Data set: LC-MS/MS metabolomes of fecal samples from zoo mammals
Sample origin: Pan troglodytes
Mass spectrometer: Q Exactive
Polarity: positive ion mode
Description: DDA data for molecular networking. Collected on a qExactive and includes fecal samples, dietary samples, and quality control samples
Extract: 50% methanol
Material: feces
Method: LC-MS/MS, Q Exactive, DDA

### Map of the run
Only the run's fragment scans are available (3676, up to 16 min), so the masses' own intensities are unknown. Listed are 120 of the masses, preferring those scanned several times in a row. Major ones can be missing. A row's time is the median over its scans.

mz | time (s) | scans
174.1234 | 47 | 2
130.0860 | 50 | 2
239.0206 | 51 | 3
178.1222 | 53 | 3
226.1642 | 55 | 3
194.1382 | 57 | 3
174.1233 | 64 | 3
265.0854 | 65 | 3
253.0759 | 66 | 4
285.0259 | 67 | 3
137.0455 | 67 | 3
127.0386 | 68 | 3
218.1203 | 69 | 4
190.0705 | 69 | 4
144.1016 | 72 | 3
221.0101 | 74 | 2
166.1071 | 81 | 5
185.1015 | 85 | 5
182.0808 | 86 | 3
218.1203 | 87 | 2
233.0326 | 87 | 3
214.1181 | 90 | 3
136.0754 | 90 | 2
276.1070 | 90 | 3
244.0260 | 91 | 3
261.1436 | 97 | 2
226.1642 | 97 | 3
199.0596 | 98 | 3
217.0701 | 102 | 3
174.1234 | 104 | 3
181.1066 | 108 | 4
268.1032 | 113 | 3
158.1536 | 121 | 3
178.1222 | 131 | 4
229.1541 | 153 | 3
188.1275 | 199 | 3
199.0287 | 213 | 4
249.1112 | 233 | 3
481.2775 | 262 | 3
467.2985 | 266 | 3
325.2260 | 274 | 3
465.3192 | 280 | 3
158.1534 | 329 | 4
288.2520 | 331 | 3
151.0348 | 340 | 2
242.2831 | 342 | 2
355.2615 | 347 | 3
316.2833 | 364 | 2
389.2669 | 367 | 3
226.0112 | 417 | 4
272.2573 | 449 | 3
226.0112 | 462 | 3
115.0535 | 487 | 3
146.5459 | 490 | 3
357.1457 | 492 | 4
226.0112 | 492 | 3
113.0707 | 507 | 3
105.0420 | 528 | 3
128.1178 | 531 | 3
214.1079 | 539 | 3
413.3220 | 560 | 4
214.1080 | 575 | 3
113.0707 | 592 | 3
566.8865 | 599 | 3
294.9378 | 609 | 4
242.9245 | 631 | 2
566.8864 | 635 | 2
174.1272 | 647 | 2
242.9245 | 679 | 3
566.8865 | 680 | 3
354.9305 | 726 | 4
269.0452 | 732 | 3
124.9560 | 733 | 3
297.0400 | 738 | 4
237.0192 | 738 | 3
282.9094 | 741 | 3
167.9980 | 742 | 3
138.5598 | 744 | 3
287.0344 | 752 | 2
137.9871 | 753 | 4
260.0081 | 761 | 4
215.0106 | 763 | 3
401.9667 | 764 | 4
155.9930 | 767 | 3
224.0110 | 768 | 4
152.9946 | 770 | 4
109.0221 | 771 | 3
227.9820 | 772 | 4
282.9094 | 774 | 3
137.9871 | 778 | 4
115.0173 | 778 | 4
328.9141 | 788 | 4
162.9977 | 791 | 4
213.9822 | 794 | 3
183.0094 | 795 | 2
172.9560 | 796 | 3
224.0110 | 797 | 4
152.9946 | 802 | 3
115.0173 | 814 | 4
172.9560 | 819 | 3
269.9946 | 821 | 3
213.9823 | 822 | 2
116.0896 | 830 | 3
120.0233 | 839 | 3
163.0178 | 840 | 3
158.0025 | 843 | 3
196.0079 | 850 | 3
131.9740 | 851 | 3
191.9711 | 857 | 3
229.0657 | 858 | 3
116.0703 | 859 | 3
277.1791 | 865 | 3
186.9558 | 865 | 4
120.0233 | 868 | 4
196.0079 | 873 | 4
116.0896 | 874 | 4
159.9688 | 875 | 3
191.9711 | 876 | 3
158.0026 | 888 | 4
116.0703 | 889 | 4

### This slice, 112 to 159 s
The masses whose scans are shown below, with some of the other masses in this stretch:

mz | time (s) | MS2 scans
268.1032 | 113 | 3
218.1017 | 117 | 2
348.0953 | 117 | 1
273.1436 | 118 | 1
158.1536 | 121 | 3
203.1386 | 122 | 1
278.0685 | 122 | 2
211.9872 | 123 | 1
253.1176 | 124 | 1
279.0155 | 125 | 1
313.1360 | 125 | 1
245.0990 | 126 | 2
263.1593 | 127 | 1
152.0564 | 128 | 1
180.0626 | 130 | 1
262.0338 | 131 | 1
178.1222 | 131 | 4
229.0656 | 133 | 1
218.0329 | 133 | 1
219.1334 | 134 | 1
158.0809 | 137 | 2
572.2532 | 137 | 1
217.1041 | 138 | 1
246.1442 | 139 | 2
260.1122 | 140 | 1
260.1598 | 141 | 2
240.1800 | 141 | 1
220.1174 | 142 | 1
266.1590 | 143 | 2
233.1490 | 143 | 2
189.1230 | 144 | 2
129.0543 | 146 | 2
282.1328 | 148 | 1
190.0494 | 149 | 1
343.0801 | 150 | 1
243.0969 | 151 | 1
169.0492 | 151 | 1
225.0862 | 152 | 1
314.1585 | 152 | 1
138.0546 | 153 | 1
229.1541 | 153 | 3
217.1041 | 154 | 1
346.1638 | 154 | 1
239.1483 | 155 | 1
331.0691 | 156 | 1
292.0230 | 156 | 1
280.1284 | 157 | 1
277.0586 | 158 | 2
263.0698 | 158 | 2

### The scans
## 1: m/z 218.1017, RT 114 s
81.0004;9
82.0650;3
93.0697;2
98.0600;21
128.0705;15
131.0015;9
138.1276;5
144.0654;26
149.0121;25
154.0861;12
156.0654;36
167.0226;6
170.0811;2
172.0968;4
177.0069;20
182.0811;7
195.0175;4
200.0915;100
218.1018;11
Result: Likely formula C9H15NO5 ([M+H]+, ion C9H16NO5+).
Fragment ions:
  218.1018: precursor
  200.0915: C9H14NO4+ loss of H2O
  182.0811: C9H12NO3+ loss of 2 H2O
  172.0968: C8H14NO3+ loss of CH2O2
  156.0654: C7H10NO3+ loss of C2H6O2
  154.0861: C8H12NO2+ loss of CH2O2 + H2O
  144.0654: C6H10NO3+ loss of C3H6O2
  128.0705: C6H10NO2+ loss of C3H6O3
  98.0600: C5H8NO+

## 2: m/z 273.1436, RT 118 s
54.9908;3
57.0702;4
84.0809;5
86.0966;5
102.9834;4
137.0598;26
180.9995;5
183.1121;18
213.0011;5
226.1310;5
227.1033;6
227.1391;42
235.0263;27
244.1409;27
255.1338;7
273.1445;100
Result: Ion formula C12H21N2O5+; adduct and structure open. Class: Carboxylic acids and derivatives.
Fragment ions:
  273.1445: precursor
  255.1338: C12H19N2O4+ loss of H2O
  227.1391: C11H19N2O3+ loss of CH2O2
  227.1033: C10H15N2O4+ loss of C2H6O
  226.1310: C11H18N2O3+•
  183.1121: C9H15N2O2+ loss of C3H6O3
  137.0598: C8H9O2+
  86.0966: C5H12N+
  84.0809: C5H10N+
  57.0702: C4H9+

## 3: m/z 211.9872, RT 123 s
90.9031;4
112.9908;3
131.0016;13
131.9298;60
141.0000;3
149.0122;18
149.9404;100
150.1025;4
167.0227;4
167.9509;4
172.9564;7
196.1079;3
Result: Likely iron adduct ion: FeC3H11N3O2Cl+.

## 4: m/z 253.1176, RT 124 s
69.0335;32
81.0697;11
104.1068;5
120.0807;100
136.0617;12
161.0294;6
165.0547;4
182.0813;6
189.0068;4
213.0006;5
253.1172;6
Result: Likely formula C12H16N2O4 ([M+H]+, ion C12H17N2O4+). Class: Carboxylic acids and derivatives.
Fragment ions:
  253.1172: precursor
  182.0813: C9H12NO3+ loss of C3H5NO
  120.0807: C8H10N+
  81.0697: C6H9+
  69.0335: C4H5O+

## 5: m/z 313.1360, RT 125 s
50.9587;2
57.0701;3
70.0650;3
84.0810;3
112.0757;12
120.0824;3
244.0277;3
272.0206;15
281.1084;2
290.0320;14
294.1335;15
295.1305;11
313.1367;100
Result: Fragments with one fitting formula: 112.0757 C6H10NO+, 84.0810 C5H10N+, 70.0650 C4H8N+, 57.0701 C4H9+. Formula: undetermined. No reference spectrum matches.

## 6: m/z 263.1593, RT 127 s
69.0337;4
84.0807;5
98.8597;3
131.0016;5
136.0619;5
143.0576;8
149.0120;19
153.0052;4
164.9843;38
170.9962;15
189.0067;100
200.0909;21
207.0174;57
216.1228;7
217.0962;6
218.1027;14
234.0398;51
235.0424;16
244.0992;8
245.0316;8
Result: Tentative composition C11H23N2O5+. This ion alone may not settle the call. Much of the strong signal is not assigned to this ion.

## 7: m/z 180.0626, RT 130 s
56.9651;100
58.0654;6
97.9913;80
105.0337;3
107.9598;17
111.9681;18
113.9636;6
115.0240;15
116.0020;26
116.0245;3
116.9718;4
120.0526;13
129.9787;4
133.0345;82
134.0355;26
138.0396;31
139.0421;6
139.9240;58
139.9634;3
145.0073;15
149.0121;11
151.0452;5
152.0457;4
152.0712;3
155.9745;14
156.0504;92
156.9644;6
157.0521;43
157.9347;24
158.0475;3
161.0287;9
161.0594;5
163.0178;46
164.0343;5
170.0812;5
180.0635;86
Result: Tentative composition C7H11NNaO3+. This ion alone may not settle the call. Much of the strong signal is not assigned to this ion.

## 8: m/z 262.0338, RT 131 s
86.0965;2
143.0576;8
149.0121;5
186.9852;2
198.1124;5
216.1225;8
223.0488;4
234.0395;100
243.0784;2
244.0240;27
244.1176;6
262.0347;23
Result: Precursor loses H2O to 244.0240, CO to 234.0395. Formula candidates: C12H8NO6+ 0.85. If right, neutral C12H7NO6, [M+H]+. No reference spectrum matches.

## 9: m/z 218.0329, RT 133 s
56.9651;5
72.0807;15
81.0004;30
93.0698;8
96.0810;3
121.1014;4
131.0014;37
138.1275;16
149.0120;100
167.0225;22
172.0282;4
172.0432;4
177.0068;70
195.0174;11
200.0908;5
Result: Reads as metal adduct ion.

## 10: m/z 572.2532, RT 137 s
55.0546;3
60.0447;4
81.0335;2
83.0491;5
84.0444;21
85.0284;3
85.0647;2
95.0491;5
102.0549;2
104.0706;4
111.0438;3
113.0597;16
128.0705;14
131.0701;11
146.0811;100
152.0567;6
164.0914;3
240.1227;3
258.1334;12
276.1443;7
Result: Tentative composition C23H42NO15+. Class: Organooxygen compounds.
Fragment ions:
  276.1443: C12H22NO6+
  258.1334: C12H20NO5+
  146.0811: C6H12NO3+
  131.0701: C6H11O3+
  128.0705: C6H10NO2+
  113.0597: C6H9O2+
  95.0491: C6H7O+
  84.0444: C4H6NO+
  83.0491: C5H7O+
  60.0447: C2H6NO+

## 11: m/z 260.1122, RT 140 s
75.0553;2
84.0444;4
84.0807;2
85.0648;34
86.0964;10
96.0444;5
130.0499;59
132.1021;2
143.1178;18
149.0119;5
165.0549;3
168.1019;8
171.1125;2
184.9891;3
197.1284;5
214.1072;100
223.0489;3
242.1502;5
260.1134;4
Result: Likely formula C11H17NO6 ([M+H]+, ion C11H18NO6+). Class: Carboxylic acids and derivatives.
Fragment ions:
  260.1134: precursor
  214.1072: C10H16NO4+ loss of CH2O2
  168.1019: C9H14NO2+ loss of C2H4O4
  130.0499: C5H8NO3+
  96.0444: C5H6NO+
  86.0964: C5H12N+
  85.0648: C5H9O+
  84.0444: C4H6NO+

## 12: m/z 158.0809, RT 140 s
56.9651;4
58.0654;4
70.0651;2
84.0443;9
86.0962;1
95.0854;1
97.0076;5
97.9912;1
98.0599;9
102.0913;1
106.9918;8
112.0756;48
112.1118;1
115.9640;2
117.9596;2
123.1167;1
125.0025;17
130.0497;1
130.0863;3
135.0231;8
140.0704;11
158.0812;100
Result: Ion formula C7H12NO3+; adduct and structure open. Class: Carboxylic acids and derivatives.
Fragment ions:
  158.0812: precursor
  140.0704: C7H10NO2+ loss of H2O
  130.0863: C6H12NO2+ loss of CO
  112.0756: C6H10NO+ loss of CH2O2
  98.0599: C5H8NO+ loss of C2H4O2
  84.0443: C4H6NO+ loss of C3H6O2
  58.0654: C3H8N+
Structure candidates, most likely first:
  2-(ethylamino)pentanedioic acid, CCNC(CCC(=O)O)C(=O)O as [M+H-H2O]+, p=0.10
  1-ethyl-5-oxopyrrolidine-2-carboxylic acid, CCN1C(=O)CCC1C(=O)O as [M+H]+, p=0.06
  none of these, p=0.84

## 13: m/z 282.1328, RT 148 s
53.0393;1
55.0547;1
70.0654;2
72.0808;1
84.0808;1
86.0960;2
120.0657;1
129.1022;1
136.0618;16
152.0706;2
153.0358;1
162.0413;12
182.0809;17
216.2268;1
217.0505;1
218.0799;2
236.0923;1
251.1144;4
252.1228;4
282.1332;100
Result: Tentative composition C14H20NO5+. A better scan would help confirm this.

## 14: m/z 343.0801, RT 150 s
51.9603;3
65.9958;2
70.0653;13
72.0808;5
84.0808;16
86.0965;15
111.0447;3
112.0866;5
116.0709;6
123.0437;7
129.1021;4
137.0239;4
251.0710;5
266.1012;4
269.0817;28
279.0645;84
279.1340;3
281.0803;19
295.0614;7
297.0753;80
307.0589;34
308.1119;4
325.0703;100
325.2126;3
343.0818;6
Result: Precursor loses H2O to 325.0703, CH2O2 to 297.0753, CH2O2 + H2O to 279.0645, C2H2O3 to 269.0817. Fragments with one fitting formula: 123.0437 C7H7O2+, 116.0709 C5H10NO2+, 112.0866 C5H10N3+, 86.0965 C5H12N+, 84.0808 C5H10N+, 70.0653 C4H8N+. Formula: undetermined. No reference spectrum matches.

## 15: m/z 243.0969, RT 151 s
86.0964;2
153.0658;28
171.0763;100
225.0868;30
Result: Ion formula C10H15N2O5+; adduct and structure open.
Fragment ions:
  225.0868: C10H13N2O4+ loss of H2O
  171.0763: C7H11N2O3+ loss of C3H4O2
  153.0658: C7H9N2O2+ loss of C3H6O3

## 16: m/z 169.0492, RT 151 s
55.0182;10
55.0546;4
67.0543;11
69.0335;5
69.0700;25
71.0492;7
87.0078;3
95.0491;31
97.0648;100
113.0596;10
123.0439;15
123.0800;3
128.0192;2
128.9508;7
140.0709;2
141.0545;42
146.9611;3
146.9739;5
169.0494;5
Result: Ion formula C8H9O4+; adduct and structure open.
Fragment ions:
  169.0494: precursor
  141.0545: C7H9O3+ loss of CO
  123.0439: C7H7O2+ loss of CH2O2
  113.0596: C6H9O2+ loss of C2O2
  97.0648: C6H9O+ loss of C2O3
  95.0491: C6H7O+ loss of C2H2O3
  71.0492: C4H7O+ loss of C4H2O3
  69.0700: C5H9+ loss of C3O4
  69.0335: C4H5O+
  67.0543: C5H7+
  55.0182: C3H3O+
Structure candidates for C8H8O4 [M+H]+, most likely first:
  Norcantharidin, O=C1OC(=O)C2C3CCC(O3)C12, p=0.11
  none of these, p=0.89

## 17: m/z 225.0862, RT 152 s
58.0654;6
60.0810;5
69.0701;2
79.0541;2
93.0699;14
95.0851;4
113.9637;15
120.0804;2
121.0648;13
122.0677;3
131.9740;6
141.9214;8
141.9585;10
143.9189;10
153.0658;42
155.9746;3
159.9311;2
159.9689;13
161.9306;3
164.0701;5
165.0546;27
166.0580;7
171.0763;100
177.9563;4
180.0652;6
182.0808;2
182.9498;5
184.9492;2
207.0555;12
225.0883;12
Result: Tentative composition C10H13N2O4+.
Fragment ions:
  225.0883: precursor
  180.0652: C9H10NO3+ loss of CH3NO
  171.0763: C7H11N2O3+ loss of C3H2O
  165.0546: C9H9O3+ loss of CH4N2O
  164.0701: C9H10NO2+ loss of CH3NO2
  153.0658: C7H9N2O2+ loss of C3H4O2
  121.0648: C8H9O+
  95.0851: C7H11+
  93.0699: C7H9+
  58.0654: C3H8N+

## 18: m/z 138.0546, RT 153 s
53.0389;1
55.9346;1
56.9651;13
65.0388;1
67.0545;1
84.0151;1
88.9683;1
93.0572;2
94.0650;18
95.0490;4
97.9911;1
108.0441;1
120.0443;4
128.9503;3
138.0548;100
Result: Ion formula C7H8NO2+; adduct and structure open. Class: Benzene and substituted derivatives.
Fragment ions:
  138.0548: precursor
  120.0443: C7H6NO+ loss of H2O
  108.0441: C6H6NO+ loss of CH2O
  95.0490: C6H7O+ loss of HNCO
  94.0650: C6H8N+ loss of CO2
  93.0572: C6H7N+•
  67.0545: C5H7+ loss of C2HNO2
  65.0388: C5H5+ loss of C2H3NO2
  53.0389: C4H5+ loss of C3H3NO2

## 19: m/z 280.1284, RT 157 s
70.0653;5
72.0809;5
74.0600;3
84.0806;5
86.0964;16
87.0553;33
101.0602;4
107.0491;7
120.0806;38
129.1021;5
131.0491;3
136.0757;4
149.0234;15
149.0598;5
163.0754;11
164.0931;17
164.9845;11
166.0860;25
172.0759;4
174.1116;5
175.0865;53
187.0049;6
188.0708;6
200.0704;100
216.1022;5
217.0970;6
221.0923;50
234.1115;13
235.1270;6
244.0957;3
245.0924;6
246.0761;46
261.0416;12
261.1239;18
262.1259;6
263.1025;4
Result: Level 3: C13H17N3O4 | [M+H]+ | asparaginyl-phenylalanine or isomer | C(=O)(NC(Cc1ccccc1)C(=O)O)C(N)CC(N)=O. (Organic acids and derivatives / Carboxylic acids and derivatives).
Fragment ions:
  263.1025: C13H15N2O4+ loss of NH3
  245.0924: C13H13N2O3+ loss of H2O + NH3
  221.0923: C11H13N2O3+ loss of C2H5NO
  217.0970: C12H13N2O2+ loss of CH5NO2
  200.0704: C12H10NO2+
  175.0865: C10H11N2O+
  172.0759: C11H10NO+
  166.0860: C9H12NO2+
  149.0598: C9H9O2+
  149.0234: C8H5O3+
  131.0491: C9H7O+
  120.0806: C8H10N+
  107.0491: C7H7O+
  87.0553: C3H7N2O+
  86.0964: C5H12N+
  84.0806: C5H10N+
  72.0809: C4H10N+
  70.0653: C4H8N+

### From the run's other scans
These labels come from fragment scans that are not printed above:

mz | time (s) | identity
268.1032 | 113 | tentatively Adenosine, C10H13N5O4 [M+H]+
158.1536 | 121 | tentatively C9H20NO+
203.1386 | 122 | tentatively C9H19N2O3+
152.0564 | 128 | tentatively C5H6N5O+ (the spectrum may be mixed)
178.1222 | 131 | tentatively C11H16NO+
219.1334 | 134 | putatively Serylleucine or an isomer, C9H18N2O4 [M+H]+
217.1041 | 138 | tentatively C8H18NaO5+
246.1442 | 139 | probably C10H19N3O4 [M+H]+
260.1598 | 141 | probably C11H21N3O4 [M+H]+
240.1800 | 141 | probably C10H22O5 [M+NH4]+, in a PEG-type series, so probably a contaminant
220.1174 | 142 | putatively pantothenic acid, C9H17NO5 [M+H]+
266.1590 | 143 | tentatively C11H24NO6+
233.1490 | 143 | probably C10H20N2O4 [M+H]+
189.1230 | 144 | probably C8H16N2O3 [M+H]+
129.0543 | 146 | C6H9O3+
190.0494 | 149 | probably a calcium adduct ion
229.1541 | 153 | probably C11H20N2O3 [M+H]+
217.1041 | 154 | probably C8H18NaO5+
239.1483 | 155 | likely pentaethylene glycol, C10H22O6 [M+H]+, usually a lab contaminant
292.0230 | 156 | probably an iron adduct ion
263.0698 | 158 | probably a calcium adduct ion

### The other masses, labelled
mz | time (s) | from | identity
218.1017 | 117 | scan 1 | probably C9H15NO5 [M+H]+
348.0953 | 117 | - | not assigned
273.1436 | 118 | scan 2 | C12H21N2O5+
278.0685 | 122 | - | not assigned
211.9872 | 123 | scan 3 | probably an iron adduct ion
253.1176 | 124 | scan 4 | probably C12H16N2O4 [M+H]+
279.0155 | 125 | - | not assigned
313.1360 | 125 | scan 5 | not assigned
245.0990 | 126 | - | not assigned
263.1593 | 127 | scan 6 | tentatively C11H23N2O5+ (the spectrum may be mixed)
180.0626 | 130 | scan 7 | tentatively C7H11NNaO3+ (the spectrum may be mixed)
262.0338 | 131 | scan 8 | not assigned
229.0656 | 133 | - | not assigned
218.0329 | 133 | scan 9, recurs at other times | probably a metal adduct ion (perhaps background, or a peak's tail)
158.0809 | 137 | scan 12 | C7H12NO3+
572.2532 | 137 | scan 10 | tentatively C23H42NO15+
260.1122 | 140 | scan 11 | probably C11H17NO6 [M+H]+
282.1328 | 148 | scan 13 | tentatively C14H20NO5+
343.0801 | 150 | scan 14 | not assigned
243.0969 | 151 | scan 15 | C10H15N2O5+
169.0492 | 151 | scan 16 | C8H9O4+
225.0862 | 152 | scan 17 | tentatively C10H13N2O4+
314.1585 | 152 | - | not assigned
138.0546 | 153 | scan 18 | C7H8NO2+
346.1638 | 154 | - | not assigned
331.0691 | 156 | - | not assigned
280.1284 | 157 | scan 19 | tentatively asparaginyl-phenylalanine or an isomer, C13H17N3O4 [M+H]+
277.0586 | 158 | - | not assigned